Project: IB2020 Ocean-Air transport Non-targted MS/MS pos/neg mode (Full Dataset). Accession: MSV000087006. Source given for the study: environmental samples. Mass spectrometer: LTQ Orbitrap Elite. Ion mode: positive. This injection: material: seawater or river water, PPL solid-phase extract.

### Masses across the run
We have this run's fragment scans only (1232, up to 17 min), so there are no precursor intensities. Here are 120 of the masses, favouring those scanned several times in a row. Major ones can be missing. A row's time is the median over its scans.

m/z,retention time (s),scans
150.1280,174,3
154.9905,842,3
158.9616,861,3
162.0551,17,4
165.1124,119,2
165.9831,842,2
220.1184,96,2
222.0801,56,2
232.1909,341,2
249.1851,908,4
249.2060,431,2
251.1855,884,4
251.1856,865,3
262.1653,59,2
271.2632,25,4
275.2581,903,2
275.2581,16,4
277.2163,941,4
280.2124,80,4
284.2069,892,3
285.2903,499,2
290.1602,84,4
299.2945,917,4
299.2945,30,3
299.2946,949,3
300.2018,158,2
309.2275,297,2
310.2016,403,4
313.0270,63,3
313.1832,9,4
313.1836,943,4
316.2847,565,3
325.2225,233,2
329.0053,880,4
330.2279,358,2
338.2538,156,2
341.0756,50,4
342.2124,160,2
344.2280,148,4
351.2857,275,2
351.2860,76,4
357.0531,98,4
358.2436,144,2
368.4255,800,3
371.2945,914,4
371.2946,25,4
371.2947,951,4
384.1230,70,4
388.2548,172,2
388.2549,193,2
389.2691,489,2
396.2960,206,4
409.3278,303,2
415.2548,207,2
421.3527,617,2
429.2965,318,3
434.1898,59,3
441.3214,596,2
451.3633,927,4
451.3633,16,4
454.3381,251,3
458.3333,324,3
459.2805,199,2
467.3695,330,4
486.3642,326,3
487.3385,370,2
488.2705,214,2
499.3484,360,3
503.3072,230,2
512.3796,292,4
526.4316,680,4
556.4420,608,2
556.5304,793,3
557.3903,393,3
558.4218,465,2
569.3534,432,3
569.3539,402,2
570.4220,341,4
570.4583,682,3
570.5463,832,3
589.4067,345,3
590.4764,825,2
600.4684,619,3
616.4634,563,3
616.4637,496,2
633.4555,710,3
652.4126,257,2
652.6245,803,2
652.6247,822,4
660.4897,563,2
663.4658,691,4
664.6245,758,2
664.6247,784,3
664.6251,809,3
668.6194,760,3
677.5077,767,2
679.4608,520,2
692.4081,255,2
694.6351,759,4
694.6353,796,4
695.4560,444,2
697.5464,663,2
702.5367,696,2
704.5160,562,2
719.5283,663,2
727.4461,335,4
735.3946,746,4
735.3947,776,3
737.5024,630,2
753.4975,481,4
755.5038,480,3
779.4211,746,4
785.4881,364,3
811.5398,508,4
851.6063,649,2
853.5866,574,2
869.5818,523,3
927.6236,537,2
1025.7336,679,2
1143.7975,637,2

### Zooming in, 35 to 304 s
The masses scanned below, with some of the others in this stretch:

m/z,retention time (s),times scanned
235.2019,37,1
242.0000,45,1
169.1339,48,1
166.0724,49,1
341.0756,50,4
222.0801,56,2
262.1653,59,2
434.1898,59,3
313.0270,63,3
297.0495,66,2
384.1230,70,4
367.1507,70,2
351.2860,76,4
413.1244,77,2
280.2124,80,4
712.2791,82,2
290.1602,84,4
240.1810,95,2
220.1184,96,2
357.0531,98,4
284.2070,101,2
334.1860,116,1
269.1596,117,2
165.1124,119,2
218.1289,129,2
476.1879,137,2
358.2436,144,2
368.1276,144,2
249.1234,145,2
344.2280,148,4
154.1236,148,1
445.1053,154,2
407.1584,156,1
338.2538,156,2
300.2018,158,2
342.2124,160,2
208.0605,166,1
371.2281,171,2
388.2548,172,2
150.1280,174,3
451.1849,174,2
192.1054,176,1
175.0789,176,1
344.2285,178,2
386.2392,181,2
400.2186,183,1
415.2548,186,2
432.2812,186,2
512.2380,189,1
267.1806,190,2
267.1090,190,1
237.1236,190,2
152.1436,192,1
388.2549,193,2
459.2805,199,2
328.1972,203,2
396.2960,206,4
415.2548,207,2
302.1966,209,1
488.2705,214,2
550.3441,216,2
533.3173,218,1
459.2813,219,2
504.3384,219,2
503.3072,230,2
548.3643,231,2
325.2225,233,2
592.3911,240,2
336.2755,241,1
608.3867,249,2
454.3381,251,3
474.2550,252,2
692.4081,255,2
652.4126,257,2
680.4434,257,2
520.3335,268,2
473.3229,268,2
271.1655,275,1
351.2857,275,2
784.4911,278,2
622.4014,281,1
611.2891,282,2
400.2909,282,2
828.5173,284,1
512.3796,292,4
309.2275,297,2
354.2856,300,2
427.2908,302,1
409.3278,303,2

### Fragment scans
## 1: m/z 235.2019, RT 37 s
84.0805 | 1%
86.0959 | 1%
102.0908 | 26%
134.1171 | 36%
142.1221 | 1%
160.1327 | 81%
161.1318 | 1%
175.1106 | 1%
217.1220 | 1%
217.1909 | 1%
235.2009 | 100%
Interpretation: [M+H]+ of C11H26N2O3; best candidate, uncertain: 1-[2-[bis(2-hydroxypropyl)amino]ethylamino]propan-2-ol, CC(O)CNCCN(CC(C)O)CC(C)O.
Candidates for C11H26N2O3 [M+H]+, with the chance of each:
0.59 1-[2-[bis(2-hydroxypropyl)amino]ethylamino]propan-2-ol, CC(O)CNCCN(CC(C)O)CC(C)O
0.41 none of these
Annotated peaks:
102.0908 = C5H12NO+
134.1171 = C6H16NO2+
160.1327 = C8H18NO2+ loss of C3H9NO
235.2009 = precursor

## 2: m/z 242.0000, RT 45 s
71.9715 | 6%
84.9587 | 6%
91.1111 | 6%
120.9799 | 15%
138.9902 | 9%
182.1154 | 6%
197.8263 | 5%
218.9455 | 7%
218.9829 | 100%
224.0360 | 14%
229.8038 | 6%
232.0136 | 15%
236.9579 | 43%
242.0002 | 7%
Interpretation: Reads as inorganic or metal-containing ion.

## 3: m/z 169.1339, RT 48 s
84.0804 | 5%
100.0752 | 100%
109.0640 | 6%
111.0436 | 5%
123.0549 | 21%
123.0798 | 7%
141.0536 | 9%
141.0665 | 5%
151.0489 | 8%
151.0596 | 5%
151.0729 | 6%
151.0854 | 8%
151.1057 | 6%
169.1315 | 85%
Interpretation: Tentative composition C9H17N2O+.
Annotated peaks:
84.0804 = C5H10N+ loss of C4H7NO
100.0752 = C5H10NO+ loss of C4H7N
109.0640 = C7H9O+ loss of C2H8N2
123.0798 = C8H11O+ loss of CH6N2
169.1315 = precursor

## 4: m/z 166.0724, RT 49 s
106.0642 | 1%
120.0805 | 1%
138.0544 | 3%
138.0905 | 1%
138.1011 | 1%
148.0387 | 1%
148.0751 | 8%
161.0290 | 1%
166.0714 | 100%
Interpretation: Fragments with one fitting formula: 138.0544 C7H8NO2+, 120.0805 C8H10N+, 106.0642 C7H8N+.

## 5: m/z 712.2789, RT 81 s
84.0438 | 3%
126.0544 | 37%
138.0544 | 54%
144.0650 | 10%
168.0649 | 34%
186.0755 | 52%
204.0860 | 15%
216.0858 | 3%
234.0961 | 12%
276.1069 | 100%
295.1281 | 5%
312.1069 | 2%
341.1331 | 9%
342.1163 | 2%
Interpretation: Fragments with one fitting formula: 168.0649 C8H10NO3+, 144.0650 C6H10NO3+, 138.0544 C7H8NO2+, 126.0544 C6H8NO2+.

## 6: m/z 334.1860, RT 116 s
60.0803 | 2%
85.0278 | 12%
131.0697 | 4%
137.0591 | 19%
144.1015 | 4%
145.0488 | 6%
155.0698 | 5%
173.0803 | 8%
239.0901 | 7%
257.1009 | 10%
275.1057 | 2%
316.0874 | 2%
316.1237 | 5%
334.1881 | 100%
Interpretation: Fragments with one fitting formula: 173.0803 C8H13O4+, 155.0698 C8H11O3+, 145.0488 C6H9O4+, 144.1015 C7H14NO2+, 131.0697 C6H11O3+, 85.0278 C4H5O2+, 60.0803 C3H10N+.

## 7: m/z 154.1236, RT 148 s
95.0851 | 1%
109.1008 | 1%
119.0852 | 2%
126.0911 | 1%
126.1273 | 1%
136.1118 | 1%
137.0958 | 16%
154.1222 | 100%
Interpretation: [M+H-H2O]+ of C9H17NO2, probably gabapentin, NCC1(CC(=O)O)CCCCC1.
Candidates for C9H17NO2 [M+H-H2O]+, with the chance of each:
0.87 gabapentin, NCC1(CC(=O)O)CCCCC1
0.13 none of these
Annotated peaks:
109.1008 = C8H13+ loss of CH3NO
119.0852 = C9H11+ loss of H2O + NH3
126.0911 = C7H12NO+ loss of C2H4
126.1273 = C8H16N+ loss of CO
136.1118 = C9H14N+ loss of H2O
137.0958 = C9H13O+ loss of NH3
154.1222 = precursor

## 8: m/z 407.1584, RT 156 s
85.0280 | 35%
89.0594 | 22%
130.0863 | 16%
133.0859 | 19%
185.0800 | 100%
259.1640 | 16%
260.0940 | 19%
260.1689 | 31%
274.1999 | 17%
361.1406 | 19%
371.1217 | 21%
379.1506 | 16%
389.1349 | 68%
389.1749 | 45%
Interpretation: Fragments with one fitting formula: 89.0594 C4H9O2+, 85.0280 C4H5O2+.

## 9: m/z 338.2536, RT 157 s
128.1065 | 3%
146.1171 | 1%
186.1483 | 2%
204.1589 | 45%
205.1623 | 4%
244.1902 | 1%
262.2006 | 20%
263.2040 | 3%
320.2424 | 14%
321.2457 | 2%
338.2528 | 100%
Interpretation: Likely formula C16H35NO6 ([M+H]+, ion C16H36NO6+).
Annotated peaks:
128.1065 = C7H14NO+
204.1589 = C10H22NO3+
262.2006 = C13H28NO4+ loss of C3H8O2
320.2424 = C16H34NO5+ loss of H2O
338.2528 = precursor

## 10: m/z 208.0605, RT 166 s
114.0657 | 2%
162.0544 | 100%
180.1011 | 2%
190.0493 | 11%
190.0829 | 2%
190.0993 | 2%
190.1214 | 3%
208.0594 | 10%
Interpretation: Likely formula C10H9NO4 ([M+H]+, ion C10H10NO4+).
Candidates for C10H9NO4 [M+H]+, with the chance of each:
0.08 2-(6-hydroxy-2-oxo-1,3-dihydroindol-3-yl)acetic acid, O=C(O)CC1C(=O)Nc2cc(O)ccc21
0.07 2-(7-hydroxy-2-oxo-1,3-dihydroindol-3-yl)acetic acid, O=C(O)CC1C(=O)Nc2c(O)cccc21
0.05 2-(5-hydroxy-2-oxo-1,3-dihydroindol-3-yl)acetic acid, O=C(O)CC1C(=O)Nc2ccc(O)cc21 (in silico)
0.80 none of these
Annotated peaks:
162.0544 = C9H8NO2+ loss of CH2O2
190.0493 = C10H8NO3+ loss of H2O
208.0594 = precursor

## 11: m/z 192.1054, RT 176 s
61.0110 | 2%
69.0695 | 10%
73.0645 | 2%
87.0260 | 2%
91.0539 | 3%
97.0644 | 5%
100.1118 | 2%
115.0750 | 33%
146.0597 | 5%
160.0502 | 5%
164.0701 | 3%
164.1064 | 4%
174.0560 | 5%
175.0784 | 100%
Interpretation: Ion formula C8H18NO2S+; adduct and structure open.
Annotated peaks:
69.0695 = C5H9+
97.0644 = C6H9O+
115.0750 = C6H11O2+ loss of C2H7NS
175.0784 = C8H15O2S+ loss of NH3

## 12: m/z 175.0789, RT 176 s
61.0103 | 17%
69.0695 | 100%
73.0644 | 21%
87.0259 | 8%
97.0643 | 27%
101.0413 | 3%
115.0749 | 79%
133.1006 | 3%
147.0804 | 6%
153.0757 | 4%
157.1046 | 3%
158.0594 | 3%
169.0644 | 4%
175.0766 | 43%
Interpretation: Ion formula C8H15O2S+; adduct and structure open.
Annotated peaks:
61.0103 = C2H5S+
69.0695 = C5H9+
73.0644 = C4H9O+
87.0259 = C4H7S+ loss of C4H8O2
97.0643 = C6H9O+ loss of C2H6OS
115.0749 = C6H11O2+ loss of C2H4S
175.0766 = precursor

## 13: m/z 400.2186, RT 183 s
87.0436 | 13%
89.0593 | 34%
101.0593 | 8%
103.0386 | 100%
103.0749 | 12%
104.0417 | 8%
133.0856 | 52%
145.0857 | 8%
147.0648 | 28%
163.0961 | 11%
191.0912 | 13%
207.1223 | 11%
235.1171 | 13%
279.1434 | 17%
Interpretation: Tentative composition C16H34NO10+.
Annotated peaks:
87.0436 = C4H7O2+
89.0593 = C4H9O2+
101.0593 = C5H9O2+
103.0386 = C4H7O3+
103.0749 = C5H11O2+
145.0857 = C7H13O3+
147.0648 = C6H11O4+
163.0961 = C7H15O4+
191.0912 = C8H15O5+
207.1223 = C9H19O5+
235.1171 = C10H19O6+
279.1434 = C12H23O7+

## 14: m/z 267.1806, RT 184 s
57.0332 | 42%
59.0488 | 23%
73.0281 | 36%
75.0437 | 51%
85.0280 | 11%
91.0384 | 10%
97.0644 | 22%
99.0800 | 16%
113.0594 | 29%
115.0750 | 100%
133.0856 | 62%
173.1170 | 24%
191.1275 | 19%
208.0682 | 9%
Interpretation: Likely formula C12H26O6 ([M+H]+, ion C12H27O6+).
Candidates for C12H26O6 [M+H]+, with the chance of each:
0.18 1-[2,3-bis(2-hydroxypropoxy)propoxy]propan-2-ol, CC(O)COCC(COCC(C)O)OCC(C)O
0.82 none of these
Annotated peaks:
57.0332 = C3H5O+
59.0488 = C3H7O+
73.0281 = C3H5O2+
75.0437 = C3H7O2+
85.0280 = C4H5O2+
91.0384 = C3H7O3+
97.0644 = C6H9O+
99.0800 = C6H11O+
113.0594 = C6H9O2+
115.0750 = C6H11O2+
173.1170 = C9H17O3+
191.1275 = C9H19O4+ loss of C3H8O2

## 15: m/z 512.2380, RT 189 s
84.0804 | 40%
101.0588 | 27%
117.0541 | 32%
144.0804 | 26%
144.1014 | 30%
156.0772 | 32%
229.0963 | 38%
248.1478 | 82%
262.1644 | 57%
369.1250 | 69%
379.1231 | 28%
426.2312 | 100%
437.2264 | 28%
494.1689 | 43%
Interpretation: Fragments with one fitting formula: 144.1014 C7H14NO2+, 144.0804 C10H10N+, 117.0541 C5H9O3+, 101.0588 C5H9O2+, 84.0804 C5H10N+.

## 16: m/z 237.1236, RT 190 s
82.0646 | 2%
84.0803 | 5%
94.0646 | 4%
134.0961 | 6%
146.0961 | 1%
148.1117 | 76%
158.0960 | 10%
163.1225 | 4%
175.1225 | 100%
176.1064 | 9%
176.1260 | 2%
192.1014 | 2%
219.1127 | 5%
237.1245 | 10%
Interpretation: Ion formula C12H17N2O3+; adduct and structure open.
Candidates for C12H18N2O4 [M+H-H2O]+, with the chance of each:
0.25 pyrraline, NC(CCCCn1c(C=O)ccc1CO)C(=O)O
0.75 none of these
Annotated peaks:
84.0803 = C5H10N+
134.0961 = C9H12N+
148.1117 = C10H14N+ loss of C2H3NO3
158.0960 = C11H12N+ loss of CH5NO3
175.1225 = C11H15N2+ loss of CH2O3
176.1064 = C11H14NO+ loss of CH3NO2
219.1127 = C12H15N2O2+ loss of H2O
237.1245 = precursor

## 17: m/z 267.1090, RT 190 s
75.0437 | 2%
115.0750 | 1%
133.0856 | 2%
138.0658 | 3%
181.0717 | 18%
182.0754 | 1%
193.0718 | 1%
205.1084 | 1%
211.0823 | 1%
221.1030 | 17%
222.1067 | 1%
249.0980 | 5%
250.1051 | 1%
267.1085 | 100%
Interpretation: [M+H]+ of C11H14N4O4. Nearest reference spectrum 1-(3-carboxypropyl)-3,7-dimethylxanthine, Cn1cnc2c1c(=O)n(CCCC(=O)O)c(=O)n2C; the fit is partial, so an isomer is as likely. (Organoheterocyclic compounds > Imidazopyrimidines).
Annotated peaks:
138.0658 = C6H8N3O+
181.0717 = C7H9N4O2+ loss of C4H6O2
193.0718 = C8H9N4O2+ loss of C3H6O2
205.1084 = C10H13N4O+ loss of CH2O3
211.0823 = C8H11N4O3+ loss of C3H4O
221.1030 = C10H13N4O2+ loss of CH2O2
249.0980 = C11H13N4O3+ loss of H2O
267.1085 = precursor

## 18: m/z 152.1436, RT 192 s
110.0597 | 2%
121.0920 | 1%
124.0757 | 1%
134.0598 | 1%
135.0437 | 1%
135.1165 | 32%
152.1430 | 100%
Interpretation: Ion formula C10H18N+; adduct and structure open.
Annotated peaks:
135.1165 = C10H15+ loss of NH3
152.1430 = precursor

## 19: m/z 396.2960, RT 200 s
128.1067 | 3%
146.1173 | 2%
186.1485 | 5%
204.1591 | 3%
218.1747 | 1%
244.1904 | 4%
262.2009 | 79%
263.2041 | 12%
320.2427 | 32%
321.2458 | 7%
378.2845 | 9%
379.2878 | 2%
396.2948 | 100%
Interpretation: Likely formula C19H41NO7 ([M+H]+, ion C19H42NO7+).
Annotated peaks:
186.1485 = C10H20NO2+
262.2009 = C13H28NO4+
320.2427 = C16H34NO5+ loss of C3H8O2
378.2845 = C19H40NO6+ loss of H2O
396.2948 = precursor

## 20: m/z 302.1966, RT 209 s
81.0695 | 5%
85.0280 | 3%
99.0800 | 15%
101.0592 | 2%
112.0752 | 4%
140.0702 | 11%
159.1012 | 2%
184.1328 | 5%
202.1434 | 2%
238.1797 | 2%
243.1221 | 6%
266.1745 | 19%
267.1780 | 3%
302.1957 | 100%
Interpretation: A weak lead: CAR 8:1;O, C15H27NO5, [M+H]+.
Annotated peaks:
81.0695 = C6H9+
85.0280 = C4H5O2+
99.0800 = C6H11O+
101.0592 = C5H9O2+
112.0752 = C6H10NO+
140.0702 = C7H10NO2+
159.1012 = C8H15O3+
184.1328 = C10H18NO2+
202.1434 = C10H20NO3+
238.1797 = C14H24NO2+ loss of CH2O2 + H2O
243.1221 = C12H19O5+ loss of C3H9N
266.1745 = C15H24NO3+ loss of 2 H2O
302.1957 = precursor

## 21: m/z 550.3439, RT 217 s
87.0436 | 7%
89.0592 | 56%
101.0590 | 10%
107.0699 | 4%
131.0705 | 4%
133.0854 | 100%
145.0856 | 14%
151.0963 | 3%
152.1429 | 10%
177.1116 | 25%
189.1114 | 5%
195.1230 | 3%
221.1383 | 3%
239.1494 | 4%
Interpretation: [M+NH4]+ of C23H48O13; a weak lead is OCCOCCOCCOCC(COCCOCCO)(COCCOCCO)COCCOCCO or something close to it.
Annotated peaks:
87.0436 = C4H7O2+
89.0592 = C4H9O2+
101.0590 = C5H9O2+
107.0699 = C4H11O3+
145.0856 = C7H13O3+
152.1429 = C10H18N+
177.1116 = C8H17O4+
189.1114 = C9H17O4+

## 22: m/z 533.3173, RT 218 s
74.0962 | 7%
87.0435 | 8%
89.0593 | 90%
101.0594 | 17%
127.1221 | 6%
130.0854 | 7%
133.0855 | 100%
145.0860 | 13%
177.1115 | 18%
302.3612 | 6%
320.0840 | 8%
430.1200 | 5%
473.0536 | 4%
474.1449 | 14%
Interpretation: Comes out with scan 21, and the two masses fit one molecule, C23H48O13, as [M+NH4]+ there and [M+H]+ here. So this ion is probably C23H49O13+.
Annotated peaks:
87.0435 = C4H7O2+
89.0593 = C4H9O2+
101.0594 = C5H9O2+
145.0860 = C7H13O3+
177.1115 = C8H17O4+

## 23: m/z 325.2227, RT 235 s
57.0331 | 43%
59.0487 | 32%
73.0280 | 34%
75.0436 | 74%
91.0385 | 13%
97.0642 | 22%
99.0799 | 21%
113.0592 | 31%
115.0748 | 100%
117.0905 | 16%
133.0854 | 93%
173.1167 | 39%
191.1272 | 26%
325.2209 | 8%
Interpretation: Likely formula C15H32O7 ([M+H]+, ion C15H33O7+).
Candidates for C15H32O7 [M+H]+, with the chance of each:
0.12 CC(O)COCC(COCC(C)OCC(C)O)OCC(C)O
0.05 CC(O)COC(C)COCC(O)COC(C)COC(C)CO
0.83 none of these
Annotated peaks:
57.0331 = C3H5O+
59.0487 = C3H7O+
73.0280 = C3H5O2+
75.0436 = C3H7O2+
91.0385 = C3H7O3+
97.0642 = C6H9O+
99.0799 = C6H11O+
113.0592 = C6H9O2+
115.0748 = C6H11O2+
117.0905 = C6H13O2+
173.1167 = C9H17O3+
191.1272 = C9H19O4+
325.2209 = precursor

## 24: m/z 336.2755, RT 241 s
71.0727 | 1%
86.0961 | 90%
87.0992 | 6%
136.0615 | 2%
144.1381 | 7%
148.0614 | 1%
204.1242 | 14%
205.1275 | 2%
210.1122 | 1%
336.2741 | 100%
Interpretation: Fragments with one fitting formula: 144.1381 C8H18NO+, 86.0961 C5H12N+. Formula candidates: C17H38NO5+, score 0.12.

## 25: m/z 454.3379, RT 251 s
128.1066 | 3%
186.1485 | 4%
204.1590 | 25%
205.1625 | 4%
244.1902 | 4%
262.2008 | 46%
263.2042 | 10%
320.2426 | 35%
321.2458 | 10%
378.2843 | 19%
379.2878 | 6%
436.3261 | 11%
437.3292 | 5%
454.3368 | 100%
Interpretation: Likely formula C22H47NO8 ([M+H]+, ion C22H48NO8+).
Annotated peaks:
128.1066 = C7H14NO+
186.1485 = C10H20NO2+
204.1590 = C10H22NO3+
244.1902 = C13H26NO3+
262.2008 = C13H28NO4+
320.2426 = C16H34NO5+
378.2843 = C19H40NO6+ loss of C3H8O2
436.3261 = C22H46NO7+ loss of H2O
454.3368 = precursor

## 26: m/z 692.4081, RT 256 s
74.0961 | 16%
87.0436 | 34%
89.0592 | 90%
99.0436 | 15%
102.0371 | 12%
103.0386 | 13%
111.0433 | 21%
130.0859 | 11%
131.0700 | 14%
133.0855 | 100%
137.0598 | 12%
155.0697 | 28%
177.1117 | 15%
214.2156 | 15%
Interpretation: Likely formula C30H58O16 ([M+NH4]+, ion C30H62NO16+).
Annotated peaks:
87.0436 = C4H7O2+
89.0592 = C4H9O2+
99.0436 = C5H7O2+
103.0386 = C4H7O3+
111.0433 = C6H7O2+
131.0700 = C6H11O3+
137.0598 = C8H9O2+
155.0697 = C8H11O3+
177.1117 = C8H17O4+
214.2156 = C13H28NO+

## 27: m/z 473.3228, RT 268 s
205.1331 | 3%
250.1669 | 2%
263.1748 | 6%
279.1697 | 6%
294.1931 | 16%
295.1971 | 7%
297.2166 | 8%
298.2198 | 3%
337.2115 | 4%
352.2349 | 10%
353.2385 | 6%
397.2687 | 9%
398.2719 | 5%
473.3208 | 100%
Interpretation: Formula candidates: C24H45N2O7+, score 0.81. If right, neutral C24H44N2O7, [M+H]+. Under C24H45N2O7+: fragments: 397.2687 C21H37N2O5+, 297.2166 C16H29N2O3+, 205.1331 C12H17N2O+.

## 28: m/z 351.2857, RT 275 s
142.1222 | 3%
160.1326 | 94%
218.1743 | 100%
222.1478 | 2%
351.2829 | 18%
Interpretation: [M+H]+ of C17H38N2O5; a weak lead is CC(O)COC(C)CN(CCN(CC(C)O)CC(C)O)CC(C)O or something close to it.
Candidates for C17H38N2O5 [M+H]+, with the chance of each:
0.37 CC(O)COC(C)CN(CCN(CC(C)O)CC(C)O)CC(C)O
0.63 none of these
Annotated peaks:
160.1326 = C8H18NO2+
218.1743 = C11H24NO3+
351.2829 = precursor

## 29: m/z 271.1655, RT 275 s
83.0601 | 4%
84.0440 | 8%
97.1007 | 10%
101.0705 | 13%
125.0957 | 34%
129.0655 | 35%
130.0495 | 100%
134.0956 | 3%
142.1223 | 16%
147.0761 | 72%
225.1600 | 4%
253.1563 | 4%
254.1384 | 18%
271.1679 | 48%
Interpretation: Lipid FA 8:1 amide of glutamine (C13H22N2O4, [M+H]+), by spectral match.
Annotated peaks:
83.0601 = C4H7N2+
84.0440 = C4H6NO+
97.1007 = C7H13+
101.0705 = C4H9N2O+
125.0957 = C8H13O+
129.0655 = C5H9N2O2+
130.0495 = C5H8NO3+
142.1223 = C8H16NO+
147.0761 = C5H11N2O3+
254.1384 = C13H20NO4+ loss of NH3

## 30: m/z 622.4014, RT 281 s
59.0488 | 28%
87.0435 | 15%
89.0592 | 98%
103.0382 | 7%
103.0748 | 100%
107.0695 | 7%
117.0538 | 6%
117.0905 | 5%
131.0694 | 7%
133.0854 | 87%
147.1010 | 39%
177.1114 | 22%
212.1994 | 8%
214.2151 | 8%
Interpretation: [M+NH4]+ of C27H56O14; best candidate, uncertain: COCCOCCOCCOCCOCCOCCOCCOCCOCCOCCOCCOCCOCCO. Class: Organooxygen compounds.
Candidates for C27H56O14 [M+NH4]+, with the chance of each:
0.63 COCCOCCOCCOCCOCCOCCOCCOCCOCCOCCOCCOCCOCCO
0.37 none of these
Annotated peaks:
59.0488 = C3H7O+
87.0435 = C4H7O2+
89.0592 = C4H9O2+
103.0382 = C4H7O3+
103.0748 = C5H11O2+
107.0695 = C4H11O3+
117.0538 = C5H9O3+
117.0905 = C6H13O2+
131.0694 = C6H11O3+
147.1010 = C7H15O3+
177.1114 = C8H17O4+
212.1994 = C13H26NO+
214.2151 = C13H28NO+

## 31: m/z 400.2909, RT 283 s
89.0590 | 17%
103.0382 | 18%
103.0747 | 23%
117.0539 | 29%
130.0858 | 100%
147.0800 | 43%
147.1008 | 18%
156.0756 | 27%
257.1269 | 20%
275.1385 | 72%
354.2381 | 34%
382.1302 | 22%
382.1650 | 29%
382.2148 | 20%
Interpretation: Tentative composition C18H42NO8+. This ion alone may not settle the call.
Annotated peaks:
89.0590 = C4H9O2+
103.0382 = C4H7O3+
103.0747 = C5H11O2+
117.0539 = C5H9O3+
147.0800 = C10H11O+
147.1008 = C7H15O3+

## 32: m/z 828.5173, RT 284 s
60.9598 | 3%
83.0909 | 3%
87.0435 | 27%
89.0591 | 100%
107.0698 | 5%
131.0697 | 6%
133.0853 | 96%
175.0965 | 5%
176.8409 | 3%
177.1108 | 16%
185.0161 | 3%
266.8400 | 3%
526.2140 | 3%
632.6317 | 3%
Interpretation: [M+NH4]+ of C36H74O19; best candidate, uncertain: OCCOCCOCCOCCOCCOCCOCCOCCOCCOCCOCCOCCOCCOCCOCCOCCOCCOCCO. Class: Organooxygen compounds.
Candidates for C36H74O19 [M+NH4]+, with the chance of each:
0.68 OCCOCCOCCOCCOCCOCCOCCOCCOCCOCCOCCOCCOCCOCCOCCOCCOCCOCCO
0.32 none of these
Annotated peaks:
87.0435 = C4H7O2+
89.0591 = C4H9O2+
107.0698 = C4H11O3+
131.0697 = C6H11O3+
175.0965 = C8H15O4+
177.1108 = C8H17O4+

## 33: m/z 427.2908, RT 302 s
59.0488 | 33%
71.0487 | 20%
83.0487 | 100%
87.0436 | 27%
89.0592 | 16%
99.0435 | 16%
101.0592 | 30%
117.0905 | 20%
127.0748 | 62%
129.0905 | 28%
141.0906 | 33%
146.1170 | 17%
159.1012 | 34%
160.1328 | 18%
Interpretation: Likely formula C20H42O9 ([M+H]+, ion C20H43O9+). Class: Organooxygen compounds.
Candidates for C20H42O9 [M+H]+, with the chance of each:
0.11 CC(O)COCC(COCC(C)O)(COCC(C)O)COCC(C)OCC(C)O
0.07 CC(O)COCC(CO)(COCC(C)OCC(C)O)COCC(C)OCC(C)O
0.82 none of these
Annotated peaks:
59.0488 = C3H7O+
71.0487 = C4H7O+
83.0487 = C5H7O+
87.0436 = C4H7O2+
89.0592 = C4H9O2+
99.0435 = C5H7O2+
101.0592 = C5H9O2+
117.0905 = C6H13O2+
127.0748 = C7H11O2+
129.0905 = C7H13O2+
141.0906 = C8H13O2+
159.1012 = C8H15O3+

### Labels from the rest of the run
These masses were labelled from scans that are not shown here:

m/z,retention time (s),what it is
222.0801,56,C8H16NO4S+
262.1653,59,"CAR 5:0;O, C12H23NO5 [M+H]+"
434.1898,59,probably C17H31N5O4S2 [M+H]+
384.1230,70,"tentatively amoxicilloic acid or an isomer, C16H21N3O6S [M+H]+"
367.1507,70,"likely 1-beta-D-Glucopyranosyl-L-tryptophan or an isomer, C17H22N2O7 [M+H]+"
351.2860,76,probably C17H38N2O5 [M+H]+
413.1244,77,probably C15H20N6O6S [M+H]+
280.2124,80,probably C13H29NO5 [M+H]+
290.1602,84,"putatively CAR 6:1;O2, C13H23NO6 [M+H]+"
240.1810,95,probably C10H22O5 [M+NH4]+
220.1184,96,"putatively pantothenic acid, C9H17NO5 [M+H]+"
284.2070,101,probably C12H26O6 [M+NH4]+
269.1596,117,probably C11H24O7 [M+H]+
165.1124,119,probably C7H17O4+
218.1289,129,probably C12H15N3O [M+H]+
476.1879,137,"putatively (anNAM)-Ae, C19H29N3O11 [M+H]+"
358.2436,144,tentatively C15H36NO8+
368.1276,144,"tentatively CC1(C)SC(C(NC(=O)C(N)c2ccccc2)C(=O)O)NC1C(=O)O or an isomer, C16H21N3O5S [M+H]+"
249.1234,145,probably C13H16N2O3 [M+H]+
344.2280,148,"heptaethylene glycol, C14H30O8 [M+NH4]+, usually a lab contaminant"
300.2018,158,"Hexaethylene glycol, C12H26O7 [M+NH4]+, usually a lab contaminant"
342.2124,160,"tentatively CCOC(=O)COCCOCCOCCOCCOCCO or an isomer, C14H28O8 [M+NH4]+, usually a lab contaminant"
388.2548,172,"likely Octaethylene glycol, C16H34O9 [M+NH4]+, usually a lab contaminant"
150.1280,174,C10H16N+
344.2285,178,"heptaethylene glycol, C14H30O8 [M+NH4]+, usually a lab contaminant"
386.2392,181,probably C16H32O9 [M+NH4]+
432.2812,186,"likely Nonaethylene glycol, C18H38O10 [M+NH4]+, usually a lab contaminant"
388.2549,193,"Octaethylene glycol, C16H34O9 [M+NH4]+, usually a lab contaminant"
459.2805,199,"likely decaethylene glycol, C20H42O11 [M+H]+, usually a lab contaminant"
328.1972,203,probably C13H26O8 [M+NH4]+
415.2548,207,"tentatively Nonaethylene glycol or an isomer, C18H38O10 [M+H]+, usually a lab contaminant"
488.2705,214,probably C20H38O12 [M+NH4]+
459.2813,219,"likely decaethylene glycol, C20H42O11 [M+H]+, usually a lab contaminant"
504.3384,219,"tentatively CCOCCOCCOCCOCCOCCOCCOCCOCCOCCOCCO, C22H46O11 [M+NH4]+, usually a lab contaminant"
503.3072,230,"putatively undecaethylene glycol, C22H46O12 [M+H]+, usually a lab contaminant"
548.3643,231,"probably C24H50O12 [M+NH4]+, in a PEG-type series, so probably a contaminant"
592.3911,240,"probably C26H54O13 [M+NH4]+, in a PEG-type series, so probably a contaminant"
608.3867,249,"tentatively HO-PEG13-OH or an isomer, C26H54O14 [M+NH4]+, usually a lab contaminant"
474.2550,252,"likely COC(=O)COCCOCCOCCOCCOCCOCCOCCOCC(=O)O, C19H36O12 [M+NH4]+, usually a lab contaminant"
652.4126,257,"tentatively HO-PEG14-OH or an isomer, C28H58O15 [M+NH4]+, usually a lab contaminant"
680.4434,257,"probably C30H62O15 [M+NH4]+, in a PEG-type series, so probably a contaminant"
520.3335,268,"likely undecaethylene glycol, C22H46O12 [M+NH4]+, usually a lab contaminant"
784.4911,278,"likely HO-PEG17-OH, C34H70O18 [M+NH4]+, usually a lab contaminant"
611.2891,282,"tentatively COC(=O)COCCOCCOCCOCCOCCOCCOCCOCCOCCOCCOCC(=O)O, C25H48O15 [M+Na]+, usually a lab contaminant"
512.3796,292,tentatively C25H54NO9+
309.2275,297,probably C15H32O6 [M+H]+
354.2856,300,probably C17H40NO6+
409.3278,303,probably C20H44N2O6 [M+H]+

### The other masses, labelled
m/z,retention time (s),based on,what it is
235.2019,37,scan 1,"tentatively 1-[2-[bis(2-hydroxypropyl)amino]ethylamino]propan-2-ol, C11H26N2O3 [M+H]+, usually a lab contaminant"
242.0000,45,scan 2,probably an inorganic or metal-containing ion
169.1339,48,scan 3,tentatively C9H17N2O+
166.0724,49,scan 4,unknown
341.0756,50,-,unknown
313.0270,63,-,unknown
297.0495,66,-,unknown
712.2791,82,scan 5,unknown
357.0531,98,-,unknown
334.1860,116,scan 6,unknown
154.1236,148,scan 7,"likely gabapentin, C9H17NO2 [M+H-H2O]+"
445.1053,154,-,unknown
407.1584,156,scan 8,unknown
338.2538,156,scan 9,probably C16H35NO6 [M+H]+
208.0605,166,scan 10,probably C10H9NO4 [M+H]+
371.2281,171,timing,"probably [M+H]+ of the molecule that gives 388.2548 (likely Octaethylene glycol), usually a lab contaminant"
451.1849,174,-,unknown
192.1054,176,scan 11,C8H18NO2S+
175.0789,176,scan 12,C8H15O2S+
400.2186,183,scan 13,tentatively C16H34NO10+
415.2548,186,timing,"probably [M+H]+ of the molecule that gives 432.2812 (likely Nonaethylene glycol), usually a lab contaminant"
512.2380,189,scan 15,unknown
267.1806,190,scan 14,probably C12H26O6 [M+H]+
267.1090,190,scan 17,"tentatively 1-(3-carboxypropyl)-3,7-dimethylxanthine or an isomer, C11H14N4O4 [M+H]+"
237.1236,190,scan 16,C12H17N2O3+
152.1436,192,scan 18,C10H18N+
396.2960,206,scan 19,probably C19H41NO7 [M+H]+
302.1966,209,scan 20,"tentatively CAR 8:1;O, C15H27NO5 [M+H]+"
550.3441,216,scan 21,"tentatively OCCOCCOCCOCC(COCCOCCO)(COCCOCCO)COCCOCCO or an isomer, C23H48O13 [M+NH4]+, usually a lab contaminant"
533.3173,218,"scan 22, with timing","probably [M+H]+ of the molecule that gives 550.3441 (tentatively OCCOCCOCCOCC(COCCOCCO)(COCCOCCO)COCCOCCO or an isomer), usually a lab contaminant"
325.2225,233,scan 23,probably C15H32O7 [M+H]+
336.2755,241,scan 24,unknown
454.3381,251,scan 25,probably C22H47NO8 [M+H]+
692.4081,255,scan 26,probably C30H58O16 [M+NH4]+
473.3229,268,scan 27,unknown
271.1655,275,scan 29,"putatively FA 8:1 amide of glutamine, C13H22N2O4 [M+H]+"
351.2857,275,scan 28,"tentatively CC(O)COC(C)CN(CCN(CC(C)O)CC(C)O)CC(C)O or an isomer, C17H38N2O5 [M+H]+, usually a lab contaminant"
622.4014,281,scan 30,"tentatively COCCOCCOCCOCCOCCOCCOCCOCCOCCOCCOCCOCCOCCO, C27H56O14 [M+NH4]+, usually a lab contaminant"
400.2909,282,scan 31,tentatively C18H42NO8+
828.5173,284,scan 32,"tentatively OCCOCCOCCOCCOCCOCCOCCOCCOCCOCCOCCOCCOCCOCCOCCOCCOCCOCCO, C36H74O19 [M+NH4]+, usually a lab contaminant"
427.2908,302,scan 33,probably C20H42O9 [M+H]+

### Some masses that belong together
- At 172 s, 2 masses probably come from one molecule, likely Octaethylene glycol (C16H34O9), usually a lab contaminant: 388.2548 [M+NH4]+ and 371.2281 [M+H]+.
- At 186 s, 2 masses probably come from one molecule, likely Nonaethylene glycol (C18H38O10), usually a lab contaminant: 432.2812 [M+NH4]+ and 415.2548 [M+H]+.
- At 216 s, 2 masses probably come from one molecule, tentatively OCCOCCOCCOCC(COCCOCCO)(COCCOCCO)COCCOCCO or an isomer (C23H48O13), usually a lab contaminant: 550.3441 [M+NH4]+ and 533.3173 [M+H]+.